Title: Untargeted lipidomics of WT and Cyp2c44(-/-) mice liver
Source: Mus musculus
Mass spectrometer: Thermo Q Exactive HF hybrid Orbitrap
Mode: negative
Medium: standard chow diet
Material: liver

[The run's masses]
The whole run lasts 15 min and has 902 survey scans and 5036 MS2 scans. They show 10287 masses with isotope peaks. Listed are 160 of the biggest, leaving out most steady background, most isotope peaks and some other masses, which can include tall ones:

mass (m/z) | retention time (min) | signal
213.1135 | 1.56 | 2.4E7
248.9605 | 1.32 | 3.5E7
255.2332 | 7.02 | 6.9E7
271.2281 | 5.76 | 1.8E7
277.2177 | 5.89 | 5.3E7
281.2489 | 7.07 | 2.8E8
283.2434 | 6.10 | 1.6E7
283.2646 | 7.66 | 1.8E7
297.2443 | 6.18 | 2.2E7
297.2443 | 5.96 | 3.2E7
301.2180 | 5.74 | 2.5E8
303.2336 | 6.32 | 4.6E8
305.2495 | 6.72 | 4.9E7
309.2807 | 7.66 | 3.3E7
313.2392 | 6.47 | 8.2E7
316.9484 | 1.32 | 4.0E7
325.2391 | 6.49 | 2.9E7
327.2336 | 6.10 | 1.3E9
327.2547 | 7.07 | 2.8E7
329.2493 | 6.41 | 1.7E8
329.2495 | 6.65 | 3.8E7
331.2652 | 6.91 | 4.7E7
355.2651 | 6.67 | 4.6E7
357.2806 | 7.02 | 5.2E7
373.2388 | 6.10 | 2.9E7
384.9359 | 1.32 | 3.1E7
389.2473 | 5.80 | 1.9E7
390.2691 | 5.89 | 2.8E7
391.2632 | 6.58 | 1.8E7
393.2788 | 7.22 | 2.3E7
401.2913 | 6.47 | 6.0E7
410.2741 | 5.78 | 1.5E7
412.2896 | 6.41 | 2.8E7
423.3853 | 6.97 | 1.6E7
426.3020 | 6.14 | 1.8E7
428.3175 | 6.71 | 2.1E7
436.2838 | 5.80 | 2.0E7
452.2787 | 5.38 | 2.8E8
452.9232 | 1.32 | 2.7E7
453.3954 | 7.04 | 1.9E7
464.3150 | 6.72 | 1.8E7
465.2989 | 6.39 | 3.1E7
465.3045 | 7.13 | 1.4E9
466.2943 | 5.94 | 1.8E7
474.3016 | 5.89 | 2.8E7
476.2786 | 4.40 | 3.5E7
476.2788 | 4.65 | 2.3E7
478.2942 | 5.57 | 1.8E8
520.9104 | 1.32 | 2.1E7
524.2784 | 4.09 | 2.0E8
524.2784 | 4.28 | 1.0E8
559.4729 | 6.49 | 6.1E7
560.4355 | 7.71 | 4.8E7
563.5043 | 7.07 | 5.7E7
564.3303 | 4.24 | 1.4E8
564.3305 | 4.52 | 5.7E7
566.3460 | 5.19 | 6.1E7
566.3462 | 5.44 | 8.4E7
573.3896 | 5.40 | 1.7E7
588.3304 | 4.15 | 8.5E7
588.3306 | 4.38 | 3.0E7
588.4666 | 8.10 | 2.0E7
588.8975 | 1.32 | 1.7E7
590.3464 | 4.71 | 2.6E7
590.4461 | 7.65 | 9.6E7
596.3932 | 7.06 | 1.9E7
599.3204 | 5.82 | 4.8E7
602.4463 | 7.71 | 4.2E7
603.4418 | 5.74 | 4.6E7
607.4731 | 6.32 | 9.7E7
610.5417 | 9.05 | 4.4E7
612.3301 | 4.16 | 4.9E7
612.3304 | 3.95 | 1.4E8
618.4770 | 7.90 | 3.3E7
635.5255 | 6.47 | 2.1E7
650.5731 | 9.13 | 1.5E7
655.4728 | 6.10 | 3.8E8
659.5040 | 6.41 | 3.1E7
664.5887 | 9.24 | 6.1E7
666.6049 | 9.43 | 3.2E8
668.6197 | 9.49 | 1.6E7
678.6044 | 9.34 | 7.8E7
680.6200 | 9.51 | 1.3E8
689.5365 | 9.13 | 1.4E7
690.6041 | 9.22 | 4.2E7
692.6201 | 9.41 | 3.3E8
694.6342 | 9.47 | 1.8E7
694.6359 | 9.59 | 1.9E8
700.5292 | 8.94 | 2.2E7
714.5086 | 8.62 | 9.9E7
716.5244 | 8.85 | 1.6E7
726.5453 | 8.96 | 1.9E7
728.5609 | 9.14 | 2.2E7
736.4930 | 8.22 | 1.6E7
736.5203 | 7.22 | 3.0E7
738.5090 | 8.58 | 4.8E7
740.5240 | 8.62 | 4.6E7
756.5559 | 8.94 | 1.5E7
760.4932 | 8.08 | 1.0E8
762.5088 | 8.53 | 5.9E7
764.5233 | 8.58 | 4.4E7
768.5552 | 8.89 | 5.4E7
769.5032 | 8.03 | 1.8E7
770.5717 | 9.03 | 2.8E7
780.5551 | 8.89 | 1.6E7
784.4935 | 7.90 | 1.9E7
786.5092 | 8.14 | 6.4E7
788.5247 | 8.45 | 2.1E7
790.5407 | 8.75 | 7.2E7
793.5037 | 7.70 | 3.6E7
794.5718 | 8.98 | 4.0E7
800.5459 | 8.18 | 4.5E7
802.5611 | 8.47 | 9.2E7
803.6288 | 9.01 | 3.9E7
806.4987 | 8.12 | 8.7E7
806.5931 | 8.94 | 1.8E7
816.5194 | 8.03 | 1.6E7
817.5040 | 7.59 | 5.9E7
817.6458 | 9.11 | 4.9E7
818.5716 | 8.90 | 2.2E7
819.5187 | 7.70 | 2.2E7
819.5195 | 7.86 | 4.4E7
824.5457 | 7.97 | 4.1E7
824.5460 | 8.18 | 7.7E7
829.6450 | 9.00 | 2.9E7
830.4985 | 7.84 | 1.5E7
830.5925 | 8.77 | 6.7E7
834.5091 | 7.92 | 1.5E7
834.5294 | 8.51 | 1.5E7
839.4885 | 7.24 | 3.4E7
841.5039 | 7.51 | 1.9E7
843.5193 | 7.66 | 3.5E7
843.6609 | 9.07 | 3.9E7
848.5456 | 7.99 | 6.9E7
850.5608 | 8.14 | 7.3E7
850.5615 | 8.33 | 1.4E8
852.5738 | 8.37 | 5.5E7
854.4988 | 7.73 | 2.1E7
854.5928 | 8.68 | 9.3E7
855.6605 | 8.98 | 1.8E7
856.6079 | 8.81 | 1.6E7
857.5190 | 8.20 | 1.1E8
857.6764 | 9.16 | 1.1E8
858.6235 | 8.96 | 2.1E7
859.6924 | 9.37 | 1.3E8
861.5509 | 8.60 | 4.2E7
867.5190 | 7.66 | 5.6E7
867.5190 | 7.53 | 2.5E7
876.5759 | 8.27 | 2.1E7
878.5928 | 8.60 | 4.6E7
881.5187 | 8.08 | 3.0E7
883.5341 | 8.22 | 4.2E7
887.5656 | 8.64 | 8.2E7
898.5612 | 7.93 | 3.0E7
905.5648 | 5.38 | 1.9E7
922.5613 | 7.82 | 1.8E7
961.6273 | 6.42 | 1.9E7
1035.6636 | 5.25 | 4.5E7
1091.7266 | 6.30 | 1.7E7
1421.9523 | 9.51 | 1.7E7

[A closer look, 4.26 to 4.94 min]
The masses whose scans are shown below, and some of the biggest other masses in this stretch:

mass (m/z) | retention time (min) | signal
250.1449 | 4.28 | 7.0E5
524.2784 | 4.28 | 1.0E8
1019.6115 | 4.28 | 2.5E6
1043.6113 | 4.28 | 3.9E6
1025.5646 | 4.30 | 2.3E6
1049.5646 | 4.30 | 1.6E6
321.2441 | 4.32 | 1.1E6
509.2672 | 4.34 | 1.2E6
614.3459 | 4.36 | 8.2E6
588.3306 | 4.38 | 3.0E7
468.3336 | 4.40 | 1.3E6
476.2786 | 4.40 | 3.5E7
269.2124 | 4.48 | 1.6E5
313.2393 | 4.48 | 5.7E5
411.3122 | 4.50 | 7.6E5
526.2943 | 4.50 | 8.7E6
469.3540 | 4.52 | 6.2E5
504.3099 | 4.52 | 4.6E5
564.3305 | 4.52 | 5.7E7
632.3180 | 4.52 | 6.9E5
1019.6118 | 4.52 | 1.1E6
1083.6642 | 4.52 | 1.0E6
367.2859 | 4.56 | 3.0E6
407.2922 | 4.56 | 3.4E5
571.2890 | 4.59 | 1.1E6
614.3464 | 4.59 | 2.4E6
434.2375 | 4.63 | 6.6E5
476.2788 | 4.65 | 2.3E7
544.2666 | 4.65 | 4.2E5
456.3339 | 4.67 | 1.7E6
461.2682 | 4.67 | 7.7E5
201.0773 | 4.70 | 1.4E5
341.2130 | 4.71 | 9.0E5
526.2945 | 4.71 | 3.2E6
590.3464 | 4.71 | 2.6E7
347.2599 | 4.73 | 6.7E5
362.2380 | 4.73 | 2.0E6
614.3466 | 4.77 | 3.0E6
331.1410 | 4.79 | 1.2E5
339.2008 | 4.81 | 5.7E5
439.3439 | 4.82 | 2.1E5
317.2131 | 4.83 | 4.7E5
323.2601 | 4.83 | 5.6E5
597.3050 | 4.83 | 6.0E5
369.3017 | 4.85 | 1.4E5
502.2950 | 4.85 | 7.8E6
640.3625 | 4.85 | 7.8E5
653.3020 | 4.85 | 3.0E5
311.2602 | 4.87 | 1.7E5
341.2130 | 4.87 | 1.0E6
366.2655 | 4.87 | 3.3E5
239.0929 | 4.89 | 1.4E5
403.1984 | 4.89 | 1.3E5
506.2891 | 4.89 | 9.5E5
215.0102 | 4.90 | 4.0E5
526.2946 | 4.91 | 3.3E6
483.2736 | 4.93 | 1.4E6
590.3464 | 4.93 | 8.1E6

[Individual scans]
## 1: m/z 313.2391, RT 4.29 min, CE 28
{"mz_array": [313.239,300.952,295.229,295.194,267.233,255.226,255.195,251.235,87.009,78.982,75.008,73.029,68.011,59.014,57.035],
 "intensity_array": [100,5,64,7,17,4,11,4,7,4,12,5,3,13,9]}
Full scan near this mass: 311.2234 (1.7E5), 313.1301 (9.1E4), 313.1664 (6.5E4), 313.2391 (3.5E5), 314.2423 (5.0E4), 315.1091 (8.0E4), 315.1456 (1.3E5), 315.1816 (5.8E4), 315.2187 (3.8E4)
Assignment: Best ion formula, uncertain: C18H33O4-. (p = 0.83).
Peak formulas, by exact mass:
  m/z 57.035 C3H5O-
  m/z 59.014 C2H3O2-
  m/z 73.029 C3H5O2-
  m/z 75.008 C2H3O3-
  m/z 87.009 C3H3O3-
  m/z 267.233 C17H31O2- (loss of CH2O2)
  m/z 295.229 C18H31O3- (loss of H2O)
  m/z 313.239 C18H33O4- (precursor)

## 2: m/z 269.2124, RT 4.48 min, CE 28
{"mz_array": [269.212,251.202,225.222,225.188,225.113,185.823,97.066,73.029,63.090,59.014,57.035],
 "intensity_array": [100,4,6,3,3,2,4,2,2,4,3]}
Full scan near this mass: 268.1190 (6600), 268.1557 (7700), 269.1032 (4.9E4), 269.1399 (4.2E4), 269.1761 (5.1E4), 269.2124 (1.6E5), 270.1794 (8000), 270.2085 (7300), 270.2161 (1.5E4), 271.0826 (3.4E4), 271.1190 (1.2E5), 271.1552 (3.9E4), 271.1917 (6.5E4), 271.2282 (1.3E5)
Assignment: The ion is C16H29O3-. (p = 0.94).
Structure candidates for C16H30O3 [M-H]-, most likely first:
  16-oxohexadecanoic acid, O=CCCCCCCCCCCCCCCC(=O)O: 0.12
  11-Oxohexadecanoic acid, CCCCCC(=O)CCCCCCCCCC(=O)O: 0.05
  9-Oxohexadecanoic acid, CCCCCCCC(=O)CCCCCCCC(=O)O: 0.03
  not listed: 0.80
Peak formulas, by exact mass:
  m/z 57.035 C3H5O-
  m/z 59.014 C2H3O2-
  m/z 73.029 C3H5O2-
  m/z 97.066 C6H9O-
  m/z 225.222 C15H29O- (loss of CO2)
  m/z 251.202 C16H27O2- (loss of H2O)
  m/z 269.212 C16H29O3- (precursor)

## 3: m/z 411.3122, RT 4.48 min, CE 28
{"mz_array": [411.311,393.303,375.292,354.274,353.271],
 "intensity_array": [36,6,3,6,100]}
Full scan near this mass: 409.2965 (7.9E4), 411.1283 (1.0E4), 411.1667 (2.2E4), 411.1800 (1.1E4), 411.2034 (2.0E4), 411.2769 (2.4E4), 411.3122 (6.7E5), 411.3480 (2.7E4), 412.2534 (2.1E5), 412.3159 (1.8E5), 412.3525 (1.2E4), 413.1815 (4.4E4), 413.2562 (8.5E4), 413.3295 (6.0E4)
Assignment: The ion is C24H43O5-. (p = 1.00).
Peak formulas, by exact mass:
  m/z 353.271 C21H37O4- (loss of C3H6O)
  m/z 393.303 C24H41O4- (loss of H2O)
  m/z 411.311 C24H43O5- (precursor)

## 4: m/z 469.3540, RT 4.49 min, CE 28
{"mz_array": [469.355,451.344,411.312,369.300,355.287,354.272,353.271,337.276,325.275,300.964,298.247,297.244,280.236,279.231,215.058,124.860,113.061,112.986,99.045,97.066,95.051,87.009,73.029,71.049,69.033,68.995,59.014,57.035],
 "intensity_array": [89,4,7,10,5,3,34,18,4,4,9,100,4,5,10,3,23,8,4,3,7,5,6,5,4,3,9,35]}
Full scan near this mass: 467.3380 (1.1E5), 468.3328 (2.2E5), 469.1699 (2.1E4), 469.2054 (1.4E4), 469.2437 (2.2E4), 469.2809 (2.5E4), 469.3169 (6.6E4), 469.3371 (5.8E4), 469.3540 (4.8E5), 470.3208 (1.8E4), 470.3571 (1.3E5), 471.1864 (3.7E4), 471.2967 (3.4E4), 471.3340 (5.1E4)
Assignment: Likely formula C27H50O6 ([M-H]-, ion C27H49O6-). (p = 0.96).
Peak formulas, by exact mass:
  m/z 57.035 C3H5O-
  m/z 59.014 C2H3O2-
  m/z 71.049 C4H7O-
  m/z 73.029 C3H5O2-
  m/z 87.009 C3H3O3-
  m/z 95.051 C6H7O-
  m/z 113.061 C6H9O2-
  m/z 297.244 C18H33O3-
  m/z 337.276 C21H37O3-
  m/z 353.271 C21H37O4-
  m/z 355.287 C21H39O4-
  m/z 411.312 C24H43O5- (loss of C3H6O)
  m/z 451.344 C27H47O5- (loss of H2O)
  m/z 469.355 C27H49O6- (precursor)

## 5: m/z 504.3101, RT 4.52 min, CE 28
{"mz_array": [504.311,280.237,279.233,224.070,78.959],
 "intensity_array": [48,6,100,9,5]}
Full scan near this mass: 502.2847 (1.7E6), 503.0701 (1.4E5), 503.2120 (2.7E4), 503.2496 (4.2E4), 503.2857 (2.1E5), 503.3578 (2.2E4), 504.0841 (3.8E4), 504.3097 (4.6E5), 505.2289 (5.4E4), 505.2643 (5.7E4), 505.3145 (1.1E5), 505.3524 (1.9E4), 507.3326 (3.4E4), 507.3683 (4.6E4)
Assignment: The ion is C25H47NO7P-. (p = 1.00). Likely class: Glycerophospholipids.
Peak formulas, by exact mass:
  m/z 78.959 O3P-
  m/z 224.070 C7H15NO5P-
  m/z 279.233 C18H31O2-
  m/z 504.311 C25H47NO7P- (precursor)

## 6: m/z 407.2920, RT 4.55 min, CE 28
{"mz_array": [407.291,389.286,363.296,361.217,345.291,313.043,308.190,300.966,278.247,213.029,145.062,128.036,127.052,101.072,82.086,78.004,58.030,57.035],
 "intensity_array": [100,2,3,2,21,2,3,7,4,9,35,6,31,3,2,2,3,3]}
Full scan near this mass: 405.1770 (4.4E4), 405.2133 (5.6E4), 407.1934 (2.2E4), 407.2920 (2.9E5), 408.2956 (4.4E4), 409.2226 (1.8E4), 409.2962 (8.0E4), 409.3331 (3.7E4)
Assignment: Likely formula C23H40N2O4 ([M-H]-, ion C23H39N2O4-). (p = 0.96). Likely class: Carboxylic acids and derivatives.
Peak formulas, by exact mass:
  m/z 57.035 C3H5O-
  m/z 58.030 C2H4NO-
  m/z 101.072 C4H9N2O-
  m/z 127.052 C5H7N2O2-
  m/z 128.036 C5H6NO3-
  m/z 145.062 C5H9N2O3-
  m/z 345.291 C22H37N2O- (loss of CH2O3)
  m/z 407.291 C23H39N2O4- (precursor)

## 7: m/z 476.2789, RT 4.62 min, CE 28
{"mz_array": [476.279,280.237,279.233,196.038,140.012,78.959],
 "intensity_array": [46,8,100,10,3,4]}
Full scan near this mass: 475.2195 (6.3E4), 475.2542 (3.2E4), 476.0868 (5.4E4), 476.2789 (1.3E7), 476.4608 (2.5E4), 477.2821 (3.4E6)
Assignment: Lipid: LPE 18:2 (C23H44NO7P, [M-H]-).
Peak formulas, by exact mass:
  m/z 196.038 C5H11NO5P-
  m/z 279.233 C18H31O2-
  m/z 476.279 C23H43NO7P- (precursor)

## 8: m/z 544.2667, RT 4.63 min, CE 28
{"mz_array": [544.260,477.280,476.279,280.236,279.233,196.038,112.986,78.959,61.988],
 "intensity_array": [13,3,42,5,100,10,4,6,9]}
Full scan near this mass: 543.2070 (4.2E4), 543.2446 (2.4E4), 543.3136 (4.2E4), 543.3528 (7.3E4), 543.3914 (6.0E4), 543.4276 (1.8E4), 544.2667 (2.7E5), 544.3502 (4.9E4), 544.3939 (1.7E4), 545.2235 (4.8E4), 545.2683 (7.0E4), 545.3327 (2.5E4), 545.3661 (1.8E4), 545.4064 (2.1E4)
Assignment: Appears at about the same time as scan 7, and together they fit one molecule, C23H44NO7P, as [M-H]- there and [M-H+HCOONa]- here. Probably LPE 18:2, C23H44NO7P, as [M-H+HCOONa]-. Another ion of the same compound would help confirm this. (p = 0.86).
Peak formulas, by exact mass:
  m/z 78.959 O3P-
  m/z 279.233 C18H31O2-
  m/z 476.279 C23H43NO7P- (loss of CHNaO2)
  m/z 544.260 C24H44NNaO9P- (precursor)

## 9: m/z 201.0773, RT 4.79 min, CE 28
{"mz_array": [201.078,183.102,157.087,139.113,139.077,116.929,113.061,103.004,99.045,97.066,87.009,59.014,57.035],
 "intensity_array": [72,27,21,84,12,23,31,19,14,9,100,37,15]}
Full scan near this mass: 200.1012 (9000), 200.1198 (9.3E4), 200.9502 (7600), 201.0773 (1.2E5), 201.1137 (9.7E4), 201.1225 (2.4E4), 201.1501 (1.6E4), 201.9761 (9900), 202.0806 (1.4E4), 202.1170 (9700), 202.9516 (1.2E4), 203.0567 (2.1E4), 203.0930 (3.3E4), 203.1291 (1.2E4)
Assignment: Best ion formula, uncertain: C9H13O5-. A better scan would help confirm this. (p = 0.83) The spectrum may be mixed.
Peak formulas, by exact mass:
  m/z 57.035 C3H5O-
  m/z 59.014 C2H3O2-
  m/z 87.009 C3H3O3-
  m/z 97.066 C6H9O-
  m/z 99.045 C5H7O2-
  m/z 103.004 C3H3O4- (loss of C6H10O)
  m/z 113.061 C6H9O2- (loss of C3H4O3)
  m/z 139.077 C8H11O2- (loss of CH2O3)
  m/z 157.087 C8H13O3- (loss of CO2)
  m/z 201.078 C9H13O5- (precursor)

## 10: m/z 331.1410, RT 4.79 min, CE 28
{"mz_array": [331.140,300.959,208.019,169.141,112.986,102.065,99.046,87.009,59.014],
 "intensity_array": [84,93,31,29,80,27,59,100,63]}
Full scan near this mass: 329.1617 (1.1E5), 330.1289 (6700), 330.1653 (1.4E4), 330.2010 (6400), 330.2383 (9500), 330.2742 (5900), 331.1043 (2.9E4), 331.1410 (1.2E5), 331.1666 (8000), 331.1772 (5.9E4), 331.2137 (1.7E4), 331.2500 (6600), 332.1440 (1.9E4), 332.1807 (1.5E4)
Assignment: Best ion formula, uncertain: C15H23O8-. The call may need more than this one scan. The spectrum may be mixed.

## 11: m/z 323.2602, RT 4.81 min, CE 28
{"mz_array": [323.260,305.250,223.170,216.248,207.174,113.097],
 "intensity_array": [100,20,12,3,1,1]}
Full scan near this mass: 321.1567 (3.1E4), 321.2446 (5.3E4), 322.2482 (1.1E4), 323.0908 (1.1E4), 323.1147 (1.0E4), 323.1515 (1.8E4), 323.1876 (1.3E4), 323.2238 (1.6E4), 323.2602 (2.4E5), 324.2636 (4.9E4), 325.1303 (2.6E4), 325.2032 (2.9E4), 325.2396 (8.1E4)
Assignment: Tentatively the lipid FA 20:2;O (C20H36O3, [M-H]-). (p = 0.68).
Peak formulas, by exact mass:
  m/z 113.097 C7H13O-
  m/z 223.170 C14H23O2-
  m/z 305.250 C20H33O2- (loss of H2O)
  m/z 323.260 C20H35O3- (precursor)

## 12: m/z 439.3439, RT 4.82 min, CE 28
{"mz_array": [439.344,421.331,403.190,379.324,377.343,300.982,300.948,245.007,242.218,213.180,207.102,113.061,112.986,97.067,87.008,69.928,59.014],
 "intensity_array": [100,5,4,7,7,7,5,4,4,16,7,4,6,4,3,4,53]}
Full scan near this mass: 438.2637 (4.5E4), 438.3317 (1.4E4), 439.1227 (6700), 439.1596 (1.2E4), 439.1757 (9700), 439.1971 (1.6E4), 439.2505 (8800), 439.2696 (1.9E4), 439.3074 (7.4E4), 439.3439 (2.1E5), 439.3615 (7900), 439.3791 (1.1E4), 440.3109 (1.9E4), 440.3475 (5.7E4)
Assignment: The ion is C26H47O5-. A better scan would help confirm this. (p = 0.94).
Peak formulas, by exact mass:
  m/z 59.014 C2H3O2-
  m/z 87.008 C3H3O3-
  m/z 97.067 C6H9O-
  m/z 113.061 C6H9O2-
  m/z 377.343 C25H45O2- (loss of CH2O3)
  m/z 379.324 C24H43O3- (loss of C2H4O2)
  m/z 439.344 C26H47O5- (precursor)

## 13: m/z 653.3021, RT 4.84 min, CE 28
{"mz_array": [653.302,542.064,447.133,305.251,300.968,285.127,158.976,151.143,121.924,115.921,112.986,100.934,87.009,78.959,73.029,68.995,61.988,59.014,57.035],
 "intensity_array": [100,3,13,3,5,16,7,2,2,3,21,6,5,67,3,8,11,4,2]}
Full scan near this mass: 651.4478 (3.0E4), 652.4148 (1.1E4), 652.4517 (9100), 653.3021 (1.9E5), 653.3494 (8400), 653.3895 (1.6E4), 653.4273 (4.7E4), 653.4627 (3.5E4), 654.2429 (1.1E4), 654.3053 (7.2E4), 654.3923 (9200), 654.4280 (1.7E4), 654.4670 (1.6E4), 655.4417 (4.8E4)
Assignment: Small ions: 87.009 C3H3O3-, 59.014 C2H3O2-.

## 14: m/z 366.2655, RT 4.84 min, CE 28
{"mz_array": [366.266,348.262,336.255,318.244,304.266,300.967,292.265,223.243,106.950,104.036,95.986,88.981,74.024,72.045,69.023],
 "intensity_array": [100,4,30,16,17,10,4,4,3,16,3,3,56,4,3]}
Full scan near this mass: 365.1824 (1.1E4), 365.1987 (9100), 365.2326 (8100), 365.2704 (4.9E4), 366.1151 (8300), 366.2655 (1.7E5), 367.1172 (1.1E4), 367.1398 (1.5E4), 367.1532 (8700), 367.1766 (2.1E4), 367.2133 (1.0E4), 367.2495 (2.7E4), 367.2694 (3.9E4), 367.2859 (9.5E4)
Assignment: Tentatively the lipid FA 18:2 amide of serine (C21H37NO4, [M-H]-). (p = 0.59).
Peak formulas, by exact mass:
  m/z 72.045 C3H6NO-
  m/z 74.024 C2H4NO2-
  m/z 104.036 C3H6NO3-
  m/z 223.243 C16H31-
  m/z 292.265 C19H34NO- (loss of C2H2O3)
  m/z 304.266 C20H34NO- (loss of CH2O3)
  m/z 318.244 C20H32NO2- (loss of CH4O2)
  m/z 336.255 C20H34NO3- (loss of CH2O)
  m/z 366.266 C21H36NO4- (precursor)

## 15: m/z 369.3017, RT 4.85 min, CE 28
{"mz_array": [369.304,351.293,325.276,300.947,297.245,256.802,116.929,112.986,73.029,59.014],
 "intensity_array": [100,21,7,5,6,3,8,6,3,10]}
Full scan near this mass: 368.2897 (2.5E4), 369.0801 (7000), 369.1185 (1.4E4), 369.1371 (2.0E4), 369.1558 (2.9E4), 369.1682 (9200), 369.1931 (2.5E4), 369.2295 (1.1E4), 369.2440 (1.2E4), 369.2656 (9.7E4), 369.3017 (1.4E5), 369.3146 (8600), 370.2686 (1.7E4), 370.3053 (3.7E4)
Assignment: Small ions: 73.029 C3H5O2-, 59.014 C2H3O2-. The spectrum may be mixed.

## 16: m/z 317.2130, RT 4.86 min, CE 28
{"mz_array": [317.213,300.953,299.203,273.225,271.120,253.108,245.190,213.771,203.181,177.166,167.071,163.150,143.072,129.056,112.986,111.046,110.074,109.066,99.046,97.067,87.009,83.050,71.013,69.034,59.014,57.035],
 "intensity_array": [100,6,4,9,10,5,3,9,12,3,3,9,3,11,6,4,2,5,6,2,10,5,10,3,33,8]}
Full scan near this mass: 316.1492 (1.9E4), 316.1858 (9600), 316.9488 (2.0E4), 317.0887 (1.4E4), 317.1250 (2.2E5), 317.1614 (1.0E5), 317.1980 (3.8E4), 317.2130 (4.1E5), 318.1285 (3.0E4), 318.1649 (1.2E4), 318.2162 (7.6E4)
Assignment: Tentatively the lipid FA 20:5;O (C20H30O3, [M-H]-). (p = 0.57) The spectrum may be mixed.
Peak formulas, by exact mass:
  m/z 57.035 C3H5O-
  m/z 59.014 C2H3O2-
  m/z 69.034 C4H5O-
  m/z 71.013 C3H3O2-
  m/z 83.050 C5H7O-
  m/z 87.009 C3H3O3-
  m/z 97.067 C6H9O-
  m/z 99.046 C5H7O2-
  m/z 109.066 C7H9O-
  m/z 111.046 C6H7O2-
  m/z 129.056 C6H9O3-
  m/z 143.072 C7H11O3-
  m/z 163.150 C12H19-
  m/z 167.071 C9H11O3-
  m/z 177.166 C13H21-
  m/z 203.181 C15H23-
  m/z 299.203 C20H27O2- (loss of H2O)
  m/z 317.213 C20H29O3- (precursor)

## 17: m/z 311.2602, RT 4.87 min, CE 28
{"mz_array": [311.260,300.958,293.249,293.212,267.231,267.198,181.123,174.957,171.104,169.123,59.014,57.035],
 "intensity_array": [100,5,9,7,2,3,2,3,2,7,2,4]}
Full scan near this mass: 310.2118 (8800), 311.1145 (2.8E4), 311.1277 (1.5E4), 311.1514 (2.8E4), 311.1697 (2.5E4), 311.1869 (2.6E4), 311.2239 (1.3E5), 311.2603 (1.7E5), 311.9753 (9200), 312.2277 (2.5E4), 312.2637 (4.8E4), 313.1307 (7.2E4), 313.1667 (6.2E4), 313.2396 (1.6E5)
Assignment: Likely formula C19H36O3 ([M-H]-, ion C19H35O3-). (p = 0.83) Likely class: Fatty Acyls. The spectrum may be mixed.
Peak formulas, by exact mass:
  m/z 57.035 C3H5O-
  m/z 59.014 C2H3O2-
  m/z 169.123 C10H17O2-
  m/z 171.104 C9H15O3-
  m/z 267.198 C16H27O3- (loss of C3H8)
  m/z 293.249 C19H33O2- (loss of H2O)
  m/z 311.260 C19H35O3- (precursor)

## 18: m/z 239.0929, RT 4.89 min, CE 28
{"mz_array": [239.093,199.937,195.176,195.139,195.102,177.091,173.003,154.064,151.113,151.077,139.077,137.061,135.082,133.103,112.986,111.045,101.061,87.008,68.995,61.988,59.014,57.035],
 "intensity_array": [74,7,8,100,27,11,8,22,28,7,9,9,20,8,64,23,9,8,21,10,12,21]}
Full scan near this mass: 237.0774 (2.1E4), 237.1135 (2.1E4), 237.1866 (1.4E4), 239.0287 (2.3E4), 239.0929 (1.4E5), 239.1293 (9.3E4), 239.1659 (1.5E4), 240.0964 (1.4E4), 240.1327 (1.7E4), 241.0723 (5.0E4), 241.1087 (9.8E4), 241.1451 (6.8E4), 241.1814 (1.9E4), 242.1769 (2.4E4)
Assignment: The ion is C12H15O5-. The spectrum may be mixed.

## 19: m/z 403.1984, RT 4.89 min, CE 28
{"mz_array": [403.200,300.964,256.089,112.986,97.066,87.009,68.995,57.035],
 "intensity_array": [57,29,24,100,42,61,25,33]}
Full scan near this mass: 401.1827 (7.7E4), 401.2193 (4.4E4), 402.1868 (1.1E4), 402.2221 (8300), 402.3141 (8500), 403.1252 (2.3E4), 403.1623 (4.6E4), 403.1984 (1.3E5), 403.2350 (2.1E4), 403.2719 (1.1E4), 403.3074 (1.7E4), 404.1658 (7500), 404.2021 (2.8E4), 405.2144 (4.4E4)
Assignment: Small ions: 97.066 C6H9O-, 87.009 C3H3O3-, 57.035 C3H5O-.

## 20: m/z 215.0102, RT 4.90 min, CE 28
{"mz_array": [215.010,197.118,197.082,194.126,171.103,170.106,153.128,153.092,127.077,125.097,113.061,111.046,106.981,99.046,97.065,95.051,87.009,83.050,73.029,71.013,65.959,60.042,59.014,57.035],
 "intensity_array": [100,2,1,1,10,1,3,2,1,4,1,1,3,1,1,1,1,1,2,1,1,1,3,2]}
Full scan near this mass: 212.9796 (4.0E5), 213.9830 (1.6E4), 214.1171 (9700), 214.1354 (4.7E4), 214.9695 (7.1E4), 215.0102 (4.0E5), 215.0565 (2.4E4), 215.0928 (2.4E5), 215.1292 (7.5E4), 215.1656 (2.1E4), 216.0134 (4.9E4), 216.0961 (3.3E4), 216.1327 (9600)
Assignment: Small ions: 111.046 C6H7O2-, 99.046 C5H7O2-, 87.009 C3H3O3-, 83.050 C5H7O-, 59.014 C2H3O2-, 57.035 C3H5O-. The spectrum may be mixed.

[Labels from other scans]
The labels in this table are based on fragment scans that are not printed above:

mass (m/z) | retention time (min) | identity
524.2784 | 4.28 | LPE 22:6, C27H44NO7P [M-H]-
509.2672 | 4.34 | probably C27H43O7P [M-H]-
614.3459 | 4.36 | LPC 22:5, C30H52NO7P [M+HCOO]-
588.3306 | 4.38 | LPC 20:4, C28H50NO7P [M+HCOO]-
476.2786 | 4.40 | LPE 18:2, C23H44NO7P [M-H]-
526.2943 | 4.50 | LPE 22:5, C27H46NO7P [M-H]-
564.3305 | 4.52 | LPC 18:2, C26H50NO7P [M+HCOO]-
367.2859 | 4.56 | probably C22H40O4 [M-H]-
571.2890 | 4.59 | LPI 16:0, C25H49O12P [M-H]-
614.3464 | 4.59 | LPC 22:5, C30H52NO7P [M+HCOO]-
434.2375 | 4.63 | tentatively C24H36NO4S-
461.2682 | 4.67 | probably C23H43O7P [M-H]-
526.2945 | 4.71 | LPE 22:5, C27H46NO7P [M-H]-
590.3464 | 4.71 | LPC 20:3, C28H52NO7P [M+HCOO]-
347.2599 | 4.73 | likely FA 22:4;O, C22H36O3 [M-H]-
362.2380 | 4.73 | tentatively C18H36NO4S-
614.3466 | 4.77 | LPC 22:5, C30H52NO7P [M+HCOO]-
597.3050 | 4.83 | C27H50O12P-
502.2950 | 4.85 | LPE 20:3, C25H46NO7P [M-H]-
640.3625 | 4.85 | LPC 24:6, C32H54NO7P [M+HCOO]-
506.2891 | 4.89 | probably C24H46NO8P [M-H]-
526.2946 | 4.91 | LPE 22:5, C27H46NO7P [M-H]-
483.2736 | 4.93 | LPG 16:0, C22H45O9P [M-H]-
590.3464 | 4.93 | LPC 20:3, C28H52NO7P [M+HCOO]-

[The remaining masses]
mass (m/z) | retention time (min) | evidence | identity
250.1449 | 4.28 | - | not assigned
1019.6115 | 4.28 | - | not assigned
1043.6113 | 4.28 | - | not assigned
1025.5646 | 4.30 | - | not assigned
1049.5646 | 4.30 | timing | probably [2M-H]- of the molecule that gives 524.2784 (LPE 22:6)
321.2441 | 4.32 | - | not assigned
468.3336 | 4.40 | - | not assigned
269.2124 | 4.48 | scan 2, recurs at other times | C16H29O3- (perhaps background, or a peak's tail)
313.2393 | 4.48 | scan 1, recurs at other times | tentatively C18H33O4- (perhaps background, or a peak's tail)
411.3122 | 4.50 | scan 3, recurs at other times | C24H43O5- (perhaps background, or a peak's tail)
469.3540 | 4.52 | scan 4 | probably C27H50O6 [M-H]-
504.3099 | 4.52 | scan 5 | C25H47NO7P-
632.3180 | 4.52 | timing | probably [M+HCOO+HCOONa]- of the molecule that gives 564.3305 (LPC 18:2)
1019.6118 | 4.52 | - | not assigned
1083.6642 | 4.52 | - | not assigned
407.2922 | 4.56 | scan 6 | probably C23H40N2O4 [M-H]-
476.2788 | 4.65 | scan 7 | LPE 18:2, C23H44NO7P [M-H]-
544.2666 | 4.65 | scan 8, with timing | probably [M-H+HCOONa]- of the molecule that gives 476.2788 (LPE 18:2)
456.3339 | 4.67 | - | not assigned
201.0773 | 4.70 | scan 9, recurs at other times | tentatively C9H13O5- (the spectrum may be mixed) (perhaps background, or a peak's tail)
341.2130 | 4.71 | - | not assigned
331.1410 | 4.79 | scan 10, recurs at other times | tentatively C15H23O8- (the spectrum may be mixed) (perhaps background, or a peak's tail)
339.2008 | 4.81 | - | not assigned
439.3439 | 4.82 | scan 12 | probably C26H47O5-
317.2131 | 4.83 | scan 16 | tentatively FA 20:5;O, C20H30O3 [M-H]- (the spectrum may be mixed)
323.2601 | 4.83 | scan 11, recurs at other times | tentatively FA 20:2;O, C20H36O3 [M-H]- (perhaps background, or a peak's tail)
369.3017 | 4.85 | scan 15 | not assigned
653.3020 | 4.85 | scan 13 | not assigned
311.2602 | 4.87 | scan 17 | probably C19H36O3 [M-H]- (the spectrum may be mixed)
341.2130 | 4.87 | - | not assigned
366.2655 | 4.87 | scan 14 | tentatively FA 18:2 amide of serine, C21H37NO4 [M-H]-
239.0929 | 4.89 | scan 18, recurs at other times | probably C12H15O5- (the spectrum may be mixed) (perhaps background, or a peak's tail)
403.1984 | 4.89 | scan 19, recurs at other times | not assigned (perhaps background, or a peak's tail)
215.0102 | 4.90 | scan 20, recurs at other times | not assigned (perhaps background, or a peak's tail)

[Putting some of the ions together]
- At 4.28 min, 2 masses probably come from one molecule, LPE 22:6 (C27H44NO7P): 524.2784 [M-H]- and 1049.5646 [2M-H]-.
- At 4.52 min, 2 masses probably come from one molecule, LPC 18:2 (C26H50NO7P): 564.3305 [M+HCOO]- and 632.3180 [M+HCOO+HCOONa]-.
- At 4.65 min, 2 masses probably come from one molecule, LPE 18:2 (C23H44NO7P): 476.2788 [M-H]- and 544.2666 [M-H+HCOONa]-.